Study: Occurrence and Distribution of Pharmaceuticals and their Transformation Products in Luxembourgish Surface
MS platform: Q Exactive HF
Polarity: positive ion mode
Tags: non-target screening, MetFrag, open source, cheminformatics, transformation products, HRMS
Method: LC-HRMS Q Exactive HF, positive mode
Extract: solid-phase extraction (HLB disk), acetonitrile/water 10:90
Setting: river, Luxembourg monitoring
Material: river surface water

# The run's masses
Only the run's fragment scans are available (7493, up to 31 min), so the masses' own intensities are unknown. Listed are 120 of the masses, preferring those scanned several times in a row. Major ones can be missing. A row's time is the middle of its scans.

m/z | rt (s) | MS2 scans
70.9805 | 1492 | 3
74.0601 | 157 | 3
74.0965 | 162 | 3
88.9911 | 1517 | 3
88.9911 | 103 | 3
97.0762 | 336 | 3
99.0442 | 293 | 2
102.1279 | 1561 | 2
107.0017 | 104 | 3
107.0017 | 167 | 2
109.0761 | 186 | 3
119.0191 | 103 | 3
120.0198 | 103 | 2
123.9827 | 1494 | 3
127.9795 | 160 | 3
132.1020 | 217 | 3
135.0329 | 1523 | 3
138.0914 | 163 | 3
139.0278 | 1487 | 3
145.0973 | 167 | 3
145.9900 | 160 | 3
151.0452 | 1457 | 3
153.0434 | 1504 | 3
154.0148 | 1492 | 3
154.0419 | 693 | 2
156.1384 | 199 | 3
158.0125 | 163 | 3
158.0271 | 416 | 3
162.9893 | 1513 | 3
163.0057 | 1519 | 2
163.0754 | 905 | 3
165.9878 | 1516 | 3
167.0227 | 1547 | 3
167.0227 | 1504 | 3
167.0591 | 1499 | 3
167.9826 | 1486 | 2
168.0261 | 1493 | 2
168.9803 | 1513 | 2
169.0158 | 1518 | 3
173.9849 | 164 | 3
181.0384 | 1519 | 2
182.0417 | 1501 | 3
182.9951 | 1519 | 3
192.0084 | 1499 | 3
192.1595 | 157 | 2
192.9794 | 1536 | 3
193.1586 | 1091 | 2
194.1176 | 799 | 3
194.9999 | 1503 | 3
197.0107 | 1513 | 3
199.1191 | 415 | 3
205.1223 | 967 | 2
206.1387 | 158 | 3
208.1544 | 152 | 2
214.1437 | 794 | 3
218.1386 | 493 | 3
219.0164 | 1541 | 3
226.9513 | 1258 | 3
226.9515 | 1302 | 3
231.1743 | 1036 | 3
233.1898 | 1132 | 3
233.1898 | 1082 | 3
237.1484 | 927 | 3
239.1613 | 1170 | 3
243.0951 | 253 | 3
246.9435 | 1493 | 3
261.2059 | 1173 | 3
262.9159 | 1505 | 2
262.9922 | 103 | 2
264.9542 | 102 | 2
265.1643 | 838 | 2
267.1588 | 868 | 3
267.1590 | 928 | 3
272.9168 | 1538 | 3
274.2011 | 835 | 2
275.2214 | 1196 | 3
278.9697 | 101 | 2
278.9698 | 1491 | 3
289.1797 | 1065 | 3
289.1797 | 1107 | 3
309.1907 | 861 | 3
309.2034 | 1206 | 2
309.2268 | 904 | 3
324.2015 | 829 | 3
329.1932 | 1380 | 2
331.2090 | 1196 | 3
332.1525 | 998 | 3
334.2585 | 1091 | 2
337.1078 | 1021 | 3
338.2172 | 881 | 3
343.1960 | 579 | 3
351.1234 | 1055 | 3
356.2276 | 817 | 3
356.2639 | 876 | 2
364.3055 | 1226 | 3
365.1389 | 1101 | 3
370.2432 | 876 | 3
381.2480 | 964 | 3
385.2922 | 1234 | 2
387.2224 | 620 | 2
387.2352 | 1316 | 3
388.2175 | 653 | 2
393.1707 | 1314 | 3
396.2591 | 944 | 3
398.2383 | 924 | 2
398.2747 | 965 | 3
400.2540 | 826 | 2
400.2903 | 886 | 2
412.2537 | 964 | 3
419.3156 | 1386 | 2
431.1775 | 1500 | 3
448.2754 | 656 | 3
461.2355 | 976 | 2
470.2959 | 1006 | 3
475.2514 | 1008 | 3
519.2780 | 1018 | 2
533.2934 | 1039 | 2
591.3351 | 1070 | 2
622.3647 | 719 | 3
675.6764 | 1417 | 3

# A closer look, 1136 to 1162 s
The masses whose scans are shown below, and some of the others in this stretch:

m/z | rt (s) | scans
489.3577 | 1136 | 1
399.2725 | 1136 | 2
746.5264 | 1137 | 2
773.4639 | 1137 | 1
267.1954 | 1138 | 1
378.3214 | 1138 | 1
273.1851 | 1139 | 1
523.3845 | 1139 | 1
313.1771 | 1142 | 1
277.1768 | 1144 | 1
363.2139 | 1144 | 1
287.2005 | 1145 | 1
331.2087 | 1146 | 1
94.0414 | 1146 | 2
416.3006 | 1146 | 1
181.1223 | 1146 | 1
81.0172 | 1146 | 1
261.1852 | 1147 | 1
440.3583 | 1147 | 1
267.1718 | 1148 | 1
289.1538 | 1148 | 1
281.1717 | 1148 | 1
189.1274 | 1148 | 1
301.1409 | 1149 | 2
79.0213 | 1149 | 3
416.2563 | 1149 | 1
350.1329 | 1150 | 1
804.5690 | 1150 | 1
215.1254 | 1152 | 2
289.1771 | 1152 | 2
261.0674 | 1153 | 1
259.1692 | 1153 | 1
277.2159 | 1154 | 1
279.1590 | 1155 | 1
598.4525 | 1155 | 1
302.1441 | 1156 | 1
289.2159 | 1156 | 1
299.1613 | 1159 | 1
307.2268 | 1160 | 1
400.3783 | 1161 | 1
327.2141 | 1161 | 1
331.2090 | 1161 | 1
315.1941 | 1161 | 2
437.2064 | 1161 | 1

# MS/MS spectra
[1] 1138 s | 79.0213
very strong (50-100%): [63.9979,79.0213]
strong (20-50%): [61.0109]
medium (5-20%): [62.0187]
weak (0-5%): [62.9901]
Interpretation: [M+H]+ of C2H6OS: Dimethyl sulfoxide, C[S+](C)[O-]. (p = 0.90).
Structure candidates for C2H6OS [M+H]+, most likely first: 0.90 Dimethyl sulfoxide, C[S+](C)[O-] | 0.10 something else
Peak formulas, by exact mass: m/z 79.0213 precursor | m/z 61.0109 C2H5S+

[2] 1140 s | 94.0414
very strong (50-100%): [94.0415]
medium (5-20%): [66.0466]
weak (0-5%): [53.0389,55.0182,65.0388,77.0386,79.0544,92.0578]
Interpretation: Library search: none. No confident formula. Mass differences fit CO to 66.0466. Small ions: 65.0388 C5H5+, 53.0389 C4H5+.

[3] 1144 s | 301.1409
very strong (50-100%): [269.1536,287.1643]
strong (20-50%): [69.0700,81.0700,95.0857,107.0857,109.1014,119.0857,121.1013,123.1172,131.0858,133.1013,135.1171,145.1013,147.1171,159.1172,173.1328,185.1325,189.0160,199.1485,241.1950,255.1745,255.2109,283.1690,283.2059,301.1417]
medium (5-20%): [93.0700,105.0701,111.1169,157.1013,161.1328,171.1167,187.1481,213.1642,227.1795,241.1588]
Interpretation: Best ion formula, uncertain: C16H22NaO4+. A better scan would help confirm this. (p = 0.88).
Peak formulas, by exact mass: m/z 301.1417 precursor | m/z 199.1485 C15H19+ | m/z 189.0160 C8H6NaO4+ | m/z 187.1481 C14H19+ | m/z 185.1325 C14H17+ | m/z 173.1328 C13H17+ | m/z 171.1167 C13H15+ | m/z 161.1328 C12H17+ | m/z 159.1172 C12H15+ | m/z 157.1013 C12H13+ | m/z 147.1171 C11H15+ | m/z 145.1013 C11H13+ | m/z 135.1171 C10H15+ | m/z 133.1013 C10H13+ | m/z 131.0858 C10H11+ | m/z 123.1172 C9H15+ | m/z 121.1013 C9H13+ | m/z 119.0857 C9H11+ | m/z 111.1169 C8H15+ | m/z 109.1014 C8H13+ | m/z 107.0857 C8H11+ | m/z 105.0701 C8H9+ | m/z 95.0857 C7H11+ | m/z 93.0700 C7H9+ | m/z 81.0700 C6H9+ | m/z 69.0700 C5H9+

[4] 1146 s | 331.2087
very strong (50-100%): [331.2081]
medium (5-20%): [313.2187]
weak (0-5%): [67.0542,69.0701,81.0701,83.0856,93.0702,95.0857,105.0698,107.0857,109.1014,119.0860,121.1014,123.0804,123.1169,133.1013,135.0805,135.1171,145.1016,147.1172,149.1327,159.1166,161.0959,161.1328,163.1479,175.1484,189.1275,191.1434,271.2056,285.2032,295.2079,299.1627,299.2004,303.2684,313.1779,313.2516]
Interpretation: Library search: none. No confident formula. Mass differences fit CH2O2 to 285.2032. Small ions: 163.1479 C12H19+, 161.1328 C12H17+, 159.1166 C12H15+, 149.1327 C11H17+, 147.1172 C11H15+, 145.1016 C11H13+, 135.1171 C10H15+, 133.1013 C10H13+, 123.1169 C9H15+, 121.1014 C9H13+, 119.0860 C9H11+, 109.1014 C8H13+, 107.0857 C8H11+, 105.0698 C8H9+, 95.0857 C7H11+, 93.0702 C7H9+, 83.0856 C6H11+, 81.0701 C6H9+, 69.0701 C5H9+, 67.0542 C5H7+.

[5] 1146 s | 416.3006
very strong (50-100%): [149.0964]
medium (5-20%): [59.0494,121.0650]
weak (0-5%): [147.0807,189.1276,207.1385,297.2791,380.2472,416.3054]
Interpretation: Best ion formula, uncertain: C22H42NO6+. (p = 0.67).
Peak formulas, by exact mass: m/z 416.3054 precursor | m/z 207.1385 C13H19O2+ | m/z 149.0964 C10H13O+ | m/z 121.0650 C8H9O+ | m/z 59.0494 C3H7O+

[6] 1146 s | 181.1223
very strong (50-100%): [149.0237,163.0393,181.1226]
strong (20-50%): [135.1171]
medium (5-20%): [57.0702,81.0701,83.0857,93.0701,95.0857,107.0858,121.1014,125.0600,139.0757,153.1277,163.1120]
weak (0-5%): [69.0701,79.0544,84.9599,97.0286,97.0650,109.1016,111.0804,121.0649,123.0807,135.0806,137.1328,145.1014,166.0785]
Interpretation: Composition C11H17O2+; not identified further.

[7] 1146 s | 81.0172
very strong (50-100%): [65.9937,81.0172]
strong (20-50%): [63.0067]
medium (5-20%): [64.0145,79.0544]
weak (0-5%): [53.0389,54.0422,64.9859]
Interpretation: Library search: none. No confident formula. Mass differences fit H2O to 63.0067.

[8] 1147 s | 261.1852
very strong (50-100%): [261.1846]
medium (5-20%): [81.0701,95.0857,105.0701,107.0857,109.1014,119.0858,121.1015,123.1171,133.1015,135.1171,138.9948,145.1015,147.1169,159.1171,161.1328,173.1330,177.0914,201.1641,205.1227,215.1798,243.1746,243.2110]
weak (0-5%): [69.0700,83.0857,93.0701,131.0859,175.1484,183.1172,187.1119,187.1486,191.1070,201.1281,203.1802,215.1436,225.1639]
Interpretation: Composition C17H25O2+; not identified further. (p = 0.99).
Peak formulas, by exact mass: m/z 261.1846 precursor | m/z 243.1746 C17H23O+ | m/z 225.1639 C17H21+ | m/z 215.1798 C16H23+ | m/z 215.1436 C15H19O+ | m/z 205.1227 C13H17O2+ | m/z 203.1802 C15H23+ | m/z 201.1641 C15H21+ | m/z 201.1281 C14H17O+ | m/z 191.1070 C12H15O2+ | m/z 187.1486 C14H19+ | m/z 187.1119 C13H15O+ | m/z 183.1172 C14H15+ | m/z 177.0914 C11H13O2+ | m/z 175.1484 C13H19+ | m/z 173.1330 C13H17+ | m/z 161.1328 C12H17+ | m/z 159.1171 C12H15+ | m/z 147.1169 C11H15+ | m/z 145.1015 C11H13+ | m/z 135.1171 C10H15+ | m/z 133.1015 C10H13+ | m/z 131.0859 C10H11+ | m/z 123.1171 C9H15+ | m/z 121.1015 C9H13+ | m/z 119.0858 C9H11+ | m/z 109.1014 C8H13+ | m/z 107.0857 C8H11+ | m/z 105.0701 C8H9+ | m/z 95.0857 C7H11+ | m/z 93.0701 C7H9+ | m/z 83.0857 C6H11+ | m/z 81.0701 C6H9+ | m/z 69.0700 C5H9+

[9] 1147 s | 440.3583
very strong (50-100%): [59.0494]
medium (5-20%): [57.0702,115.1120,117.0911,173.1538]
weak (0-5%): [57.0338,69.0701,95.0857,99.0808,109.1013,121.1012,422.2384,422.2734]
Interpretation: Likely formula C22H46O7 ([M+NH4]+, ion C22H50NO7+). (p = 0.98). Class: Organooxygen compounds.
Structure candidates for C22H46O7 [M+NH4]+, most likely first: 0.44 CCCCOCC(C)OCC(C)OCC(C)OCC(C)OCC(C)OCC(C)O | 0.14 CCCCOC(C)COC(C)COC(C)COC(C)COC(C)COC(C)CO | 0.05 CC(C)COC(C)COC(C)COC(C)COC(C)COC(C)COC(C)CO | 0.37 something else
Peak formulas, by exact mass: m/z 173.1538 C10H21O2+ | m/z 117.0911 C6H13O2+ | m/z 115.1120 C7H15O+ | m/z 59.0494 C3H7O+ | m/z 57.0702 C4H9+

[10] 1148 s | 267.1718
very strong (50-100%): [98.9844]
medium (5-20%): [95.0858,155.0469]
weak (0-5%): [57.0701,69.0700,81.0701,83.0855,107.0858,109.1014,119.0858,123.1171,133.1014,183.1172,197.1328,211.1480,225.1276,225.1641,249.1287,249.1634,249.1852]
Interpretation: Likely formula C12H27O4P ([M+H]+, ion C12H28O4P+). (p = 0.89). Class: Organic phosphoric acids and derivatives.
Peak formulas, by exact mass: m/z 155.0469 C4H12O4P+ | m/z 98.9844 H4O4P+ | m/z 95.0858 C7H11+

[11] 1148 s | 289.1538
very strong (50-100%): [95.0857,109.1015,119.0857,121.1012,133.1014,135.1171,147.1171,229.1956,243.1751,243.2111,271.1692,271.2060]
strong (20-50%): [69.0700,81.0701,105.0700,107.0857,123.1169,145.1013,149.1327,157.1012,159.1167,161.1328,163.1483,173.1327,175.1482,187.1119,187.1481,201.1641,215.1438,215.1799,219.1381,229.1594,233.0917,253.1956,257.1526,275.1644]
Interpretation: Comes out with scan 10, and together they fit one molecule, C12H27O4P, as [M+H]+ there and [M+Na]+ here. So this ion is probably C12H27NaO4P+.

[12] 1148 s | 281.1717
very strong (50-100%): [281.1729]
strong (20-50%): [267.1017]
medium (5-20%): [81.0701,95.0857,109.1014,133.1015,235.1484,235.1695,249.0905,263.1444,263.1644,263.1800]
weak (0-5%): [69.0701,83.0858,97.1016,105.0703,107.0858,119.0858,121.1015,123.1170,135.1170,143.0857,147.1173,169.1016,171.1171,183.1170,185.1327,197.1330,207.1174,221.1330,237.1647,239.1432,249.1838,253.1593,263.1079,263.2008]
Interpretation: Composition C14H26NaO4+; not identified further. This ion alone may not settle the call.

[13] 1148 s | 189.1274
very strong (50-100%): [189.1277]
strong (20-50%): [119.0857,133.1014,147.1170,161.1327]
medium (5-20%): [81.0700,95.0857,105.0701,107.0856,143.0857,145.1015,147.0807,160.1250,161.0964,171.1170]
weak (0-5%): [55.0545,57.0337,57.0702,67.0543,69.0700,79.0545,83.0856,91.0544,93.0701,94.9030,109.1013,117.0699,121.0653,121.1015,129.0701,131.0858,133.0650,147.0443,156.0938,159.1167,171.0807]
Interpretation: Composition C13H17O+; not identified further. (p = 1.00).
Peak formulas, by exact mass: m/z 189.1277 precursor | m/z 171.1170 C13H15+ | m/z 161.1327 C12H17+ | m/z 161.0964 C11H13O+ | m/z 160.1250 C12H16+• | m/z 159.1167 C12H15+ | m/z 156.0938 C12H12+• | m/z 147.1170 C11H15+ | m/z 147.0807 C10H11O+ | m/z 145.1015 C11H13+ | m/z 143.0857 C11H11+ | m/z 133.1014 C10H13+ | m/z 133.0650 C9H9O+ | m/z 131.0858 C10H11+ | m/z 129.0701 C10H9+ | m/z 121.1015 C9H13+ | m/z 119.0857 C9H11+ | m/z 117.0699 C9H9+ | m/z 109.1013 C8H13+ | m/z 107.0856 C8H11+ | m/z 105.0701 C8H9+ | m/z 95.0857 C7H11+ | m/z 93.0701 C7H9+ | m/z 91.0544 C7H7+ | m/z 83.0856 C6H11+ | m/z 81.0700 C6H9+ | m/z 69.0700 C5H9+ | m/z 67.0543 C5H7+ | m/z 57.0702 C4H9+

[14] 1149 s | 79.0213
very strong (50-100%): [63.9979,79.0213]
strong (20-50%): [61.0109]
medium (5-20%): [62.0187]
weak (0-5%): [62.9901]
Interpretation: [M+H]+ of C2H6OS: Dimethyl sulfoxide, C[S+](C)[O-]. (p = 0.90).
Structure candidates for C2H6OS [M+H]+, most likely first: 0.90 Dimethyl sulfoxide, C[S+](C)[O-] | 0.10 something else
Peak formulas, by exact mass: m/z 79.0213 precursor | m/z 61.0109 C2H5S+

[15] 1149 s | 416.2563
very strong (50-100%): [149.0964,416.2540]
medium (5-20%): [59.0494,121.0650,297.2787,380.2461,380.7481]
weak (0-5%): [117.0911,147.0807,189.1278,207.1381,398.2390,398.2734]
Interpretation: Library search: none. No confident formula. Small ions: 149.0964 C10H13O+, 121.0650 C8H9O+, 59.0494 C3H7O+.

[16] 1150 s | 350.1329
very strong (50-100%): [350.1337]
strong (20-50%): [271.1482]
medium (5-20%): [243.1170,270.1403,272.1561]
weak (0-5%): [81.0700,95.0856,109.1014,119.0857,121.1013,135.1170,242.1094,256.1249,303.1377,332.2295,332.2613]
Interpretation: Likely formula C17H20FN3O2S ([M+H]+, ion C17H21FN3O2S+). (p = 0.74).
Structure candidates for C17H20FN3O2S [M+H]+, most likely first: 0.27 C=Cc1c(-c2ccc(F)cc2)nc(N(C)S(C)(=O)=O)nc1C(C)C | 0.73 something else
Peak formulas, by exact mass: m/z 350.1337 precursor | m/z 272.1561 C16H19FN3+ | m/z 271.1482 C16H18FN3+• | m/z 270.1403 C16H17FN3+ | m/z 256.1249 C15H15FN3+ | m/z 243.1170 C11H19N2O2S+ | m/z 95.0856 C7H11+

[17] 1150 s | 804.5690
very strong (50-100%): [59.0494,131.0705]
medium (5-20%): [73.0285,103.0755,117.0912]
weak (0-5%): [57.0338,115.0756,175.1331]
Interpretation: Best ion formula, uncertain: C39H82NO15+. (p = 0.69).
Structure candidates for C39H78O15 [M+NH4]+, most likely first: 0.11 CC(O)COC(C)COC(C)COC(C)COC(C)COC(C)COC(C)COC(C)COC(C)COC(C)COC(C)COC(C)COC(C)C(=O)O (in silico) | 0.06 CC(O)COC(C)COC(C)COC(C)COC(C)COC(C)COC(C)COC(C)COC(C)COC(C)COC(C)COC(C)COCCC(=O)O | 0.83 something else
Peak formulas, by exact mass: m/z 131.0705 C6H11O3+ | m/z 117.0912 C6H13O2+ | m/z 103.0755 C5H11O2+ | m/z 73.0285 C3H5O2+ | m/z 59.0494 C3H7O+ | m/z 57.0338 C3H5O+

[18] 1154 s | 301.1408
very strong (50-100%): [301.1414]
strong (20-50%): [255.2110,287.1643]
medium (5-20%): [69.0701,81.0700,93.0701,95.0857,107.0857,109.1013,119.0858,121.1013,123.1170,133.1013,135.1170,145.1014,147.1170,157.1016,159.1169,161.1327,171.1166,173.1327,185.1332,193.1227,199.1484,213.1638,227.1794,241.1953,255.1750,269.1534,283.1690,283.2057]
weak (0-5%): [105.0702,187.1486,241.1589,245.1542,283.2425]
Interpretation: Best ion formula, uncertain: C16H22NaO4+. A better scan would help confirm this. (p = 0.82).
Peak formulas, by exact mass: m/z 301.1414 precursor | m/z 199.1484 C15H19+ | m/z 193.1227 C12H17O2+ | m/z 187.1486 C14H19+ | m/z 185.1332 C14H17+ | m/z 173.1327 C13H17+ | m/z 171.1166 C13H15+ | m/z 161.1327 C12H17+ | m/z 159.1169 C12H15+ | m/z 157.1016 C12H13+ | m/z 147.1170 C11H15+ | m/z 145.1014 C11H13+ | m/z 135.1170 C10H15+ | m/z 133.1013 C10H13+ | m/z 123.1170 C9H15+ | m/z 121.1013 C9H13+ | m/z 119.0858 C9H11+ | m/z 109.1013 C8H13+ | m/z 107.0857 C8H11+ | m/z 105.0702 C8H9+ | m/z 95.0857 C7H11+ | m/z 93.0701 C7H9+ | m/z 81.0700 C6H9+ | m/z 69.0701 C5H9+

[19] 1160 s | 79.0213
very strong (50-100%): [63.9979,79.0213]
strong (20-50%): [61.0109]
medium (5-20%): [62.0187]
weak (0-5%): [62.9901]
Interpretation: [M+H]+ of C2H6OS: Dimethyl sulfoxide, C[S+](C)[O-]. (p = 0.90).
Structure candidates for C2H6OS [M+H]+, most likely first: 0.90 Dimethyl sulfoxide, C[S+](C)[O-] | 0.10 something else
Peak formulas, by exact mass: m/z 79.0213 precursor | m/z 61.0109 C2H5S+

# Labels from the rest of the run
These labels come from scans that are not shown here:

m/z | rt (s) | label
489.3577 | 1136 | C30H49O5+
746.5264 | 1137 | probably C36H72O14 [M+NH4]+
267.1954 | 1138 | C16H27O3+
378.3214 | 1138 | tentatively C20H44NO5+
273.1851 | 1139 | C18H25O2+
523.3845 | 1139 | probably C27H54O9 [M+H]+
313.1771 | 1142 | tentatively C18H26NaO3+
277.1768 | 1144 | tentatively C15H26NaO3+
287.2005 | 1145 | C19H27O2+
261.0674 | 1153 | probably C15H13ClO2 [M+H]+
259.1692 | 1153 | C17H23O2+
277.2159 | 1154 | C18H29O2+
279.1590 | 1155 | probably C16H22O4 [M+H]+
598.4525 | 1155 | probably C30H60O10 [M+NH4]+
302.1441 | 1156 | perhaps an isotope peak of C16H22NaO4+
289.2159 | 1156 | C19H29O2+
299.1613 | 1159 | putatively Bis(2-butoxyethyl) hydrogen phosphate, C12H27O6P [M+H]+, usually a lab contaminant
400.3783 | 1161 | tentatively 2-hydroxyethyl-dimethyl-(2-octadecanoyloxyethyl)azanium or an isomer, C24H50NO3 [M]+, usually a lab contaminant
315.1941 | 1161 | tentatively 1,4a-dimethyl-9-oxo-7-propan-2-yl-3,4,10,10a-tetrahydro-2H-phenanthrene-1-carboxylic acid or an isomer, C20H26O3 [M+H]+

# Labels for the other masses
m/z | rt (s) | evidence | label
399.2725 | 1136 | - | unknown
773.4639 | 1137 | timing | probably [M+2Na-H]+ of the molecule that gives 746.5264 (C36H72O14)
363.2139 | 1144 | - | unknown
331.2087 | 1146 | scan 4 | unknown
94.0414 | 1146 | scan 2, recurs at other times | unknown (perhaps background, or a peak's tail)
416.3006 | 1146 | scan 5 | tentatively C22H42NO6+
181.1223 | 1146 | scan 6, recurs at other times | probably C11H17O2+ (perhaps background, or a peak's tail)
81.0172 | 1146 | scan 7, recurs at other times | unknown (perhaps background, or a peak's tail)
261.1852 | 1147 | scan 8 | C17H25O2+
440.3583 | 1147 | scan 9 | probably C22H46O7 [M+NH4]+
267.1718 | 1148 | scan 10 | probably C12H27O4P [M+H]+
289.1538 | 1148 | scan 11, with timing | probably [M+Na]+ of the molecule that gives 267.1718 (C12H27O4P)
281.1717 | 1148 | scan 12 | probably C14H26NaO4+
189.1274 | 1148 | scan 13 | C13H17O+
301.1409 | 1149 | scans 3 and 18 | tentatively C16H22NaO4+
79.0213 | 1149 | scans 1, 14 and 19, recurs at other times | Dimethyl sulfoxide, C2H6OS [M+H]+, usually a lab contaminant (perhaps background, or a peak's tail)
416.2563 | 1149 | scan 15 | unknown
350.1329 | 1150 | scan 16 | probably C17H20FN3O2S [M+H]+
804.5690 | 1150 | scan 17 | tentatively C39H82NO15+
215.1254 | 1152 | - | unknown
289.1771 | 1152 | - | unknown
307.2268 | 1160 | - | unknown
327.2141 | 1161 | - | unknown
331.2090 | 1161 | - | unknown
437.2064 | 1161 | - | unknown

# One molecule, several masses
- At 1137 s, 2 masses probably come from one molecule, C36H72O14: 746.5264 [M+NH4]+ and 773.4639 [M+2Na-H]+.
- At 1148 s, 2 masses probably come from one molecule, C12H27O4P: 267.1718 [M+H]+ and 289.1538 [M+Na]+.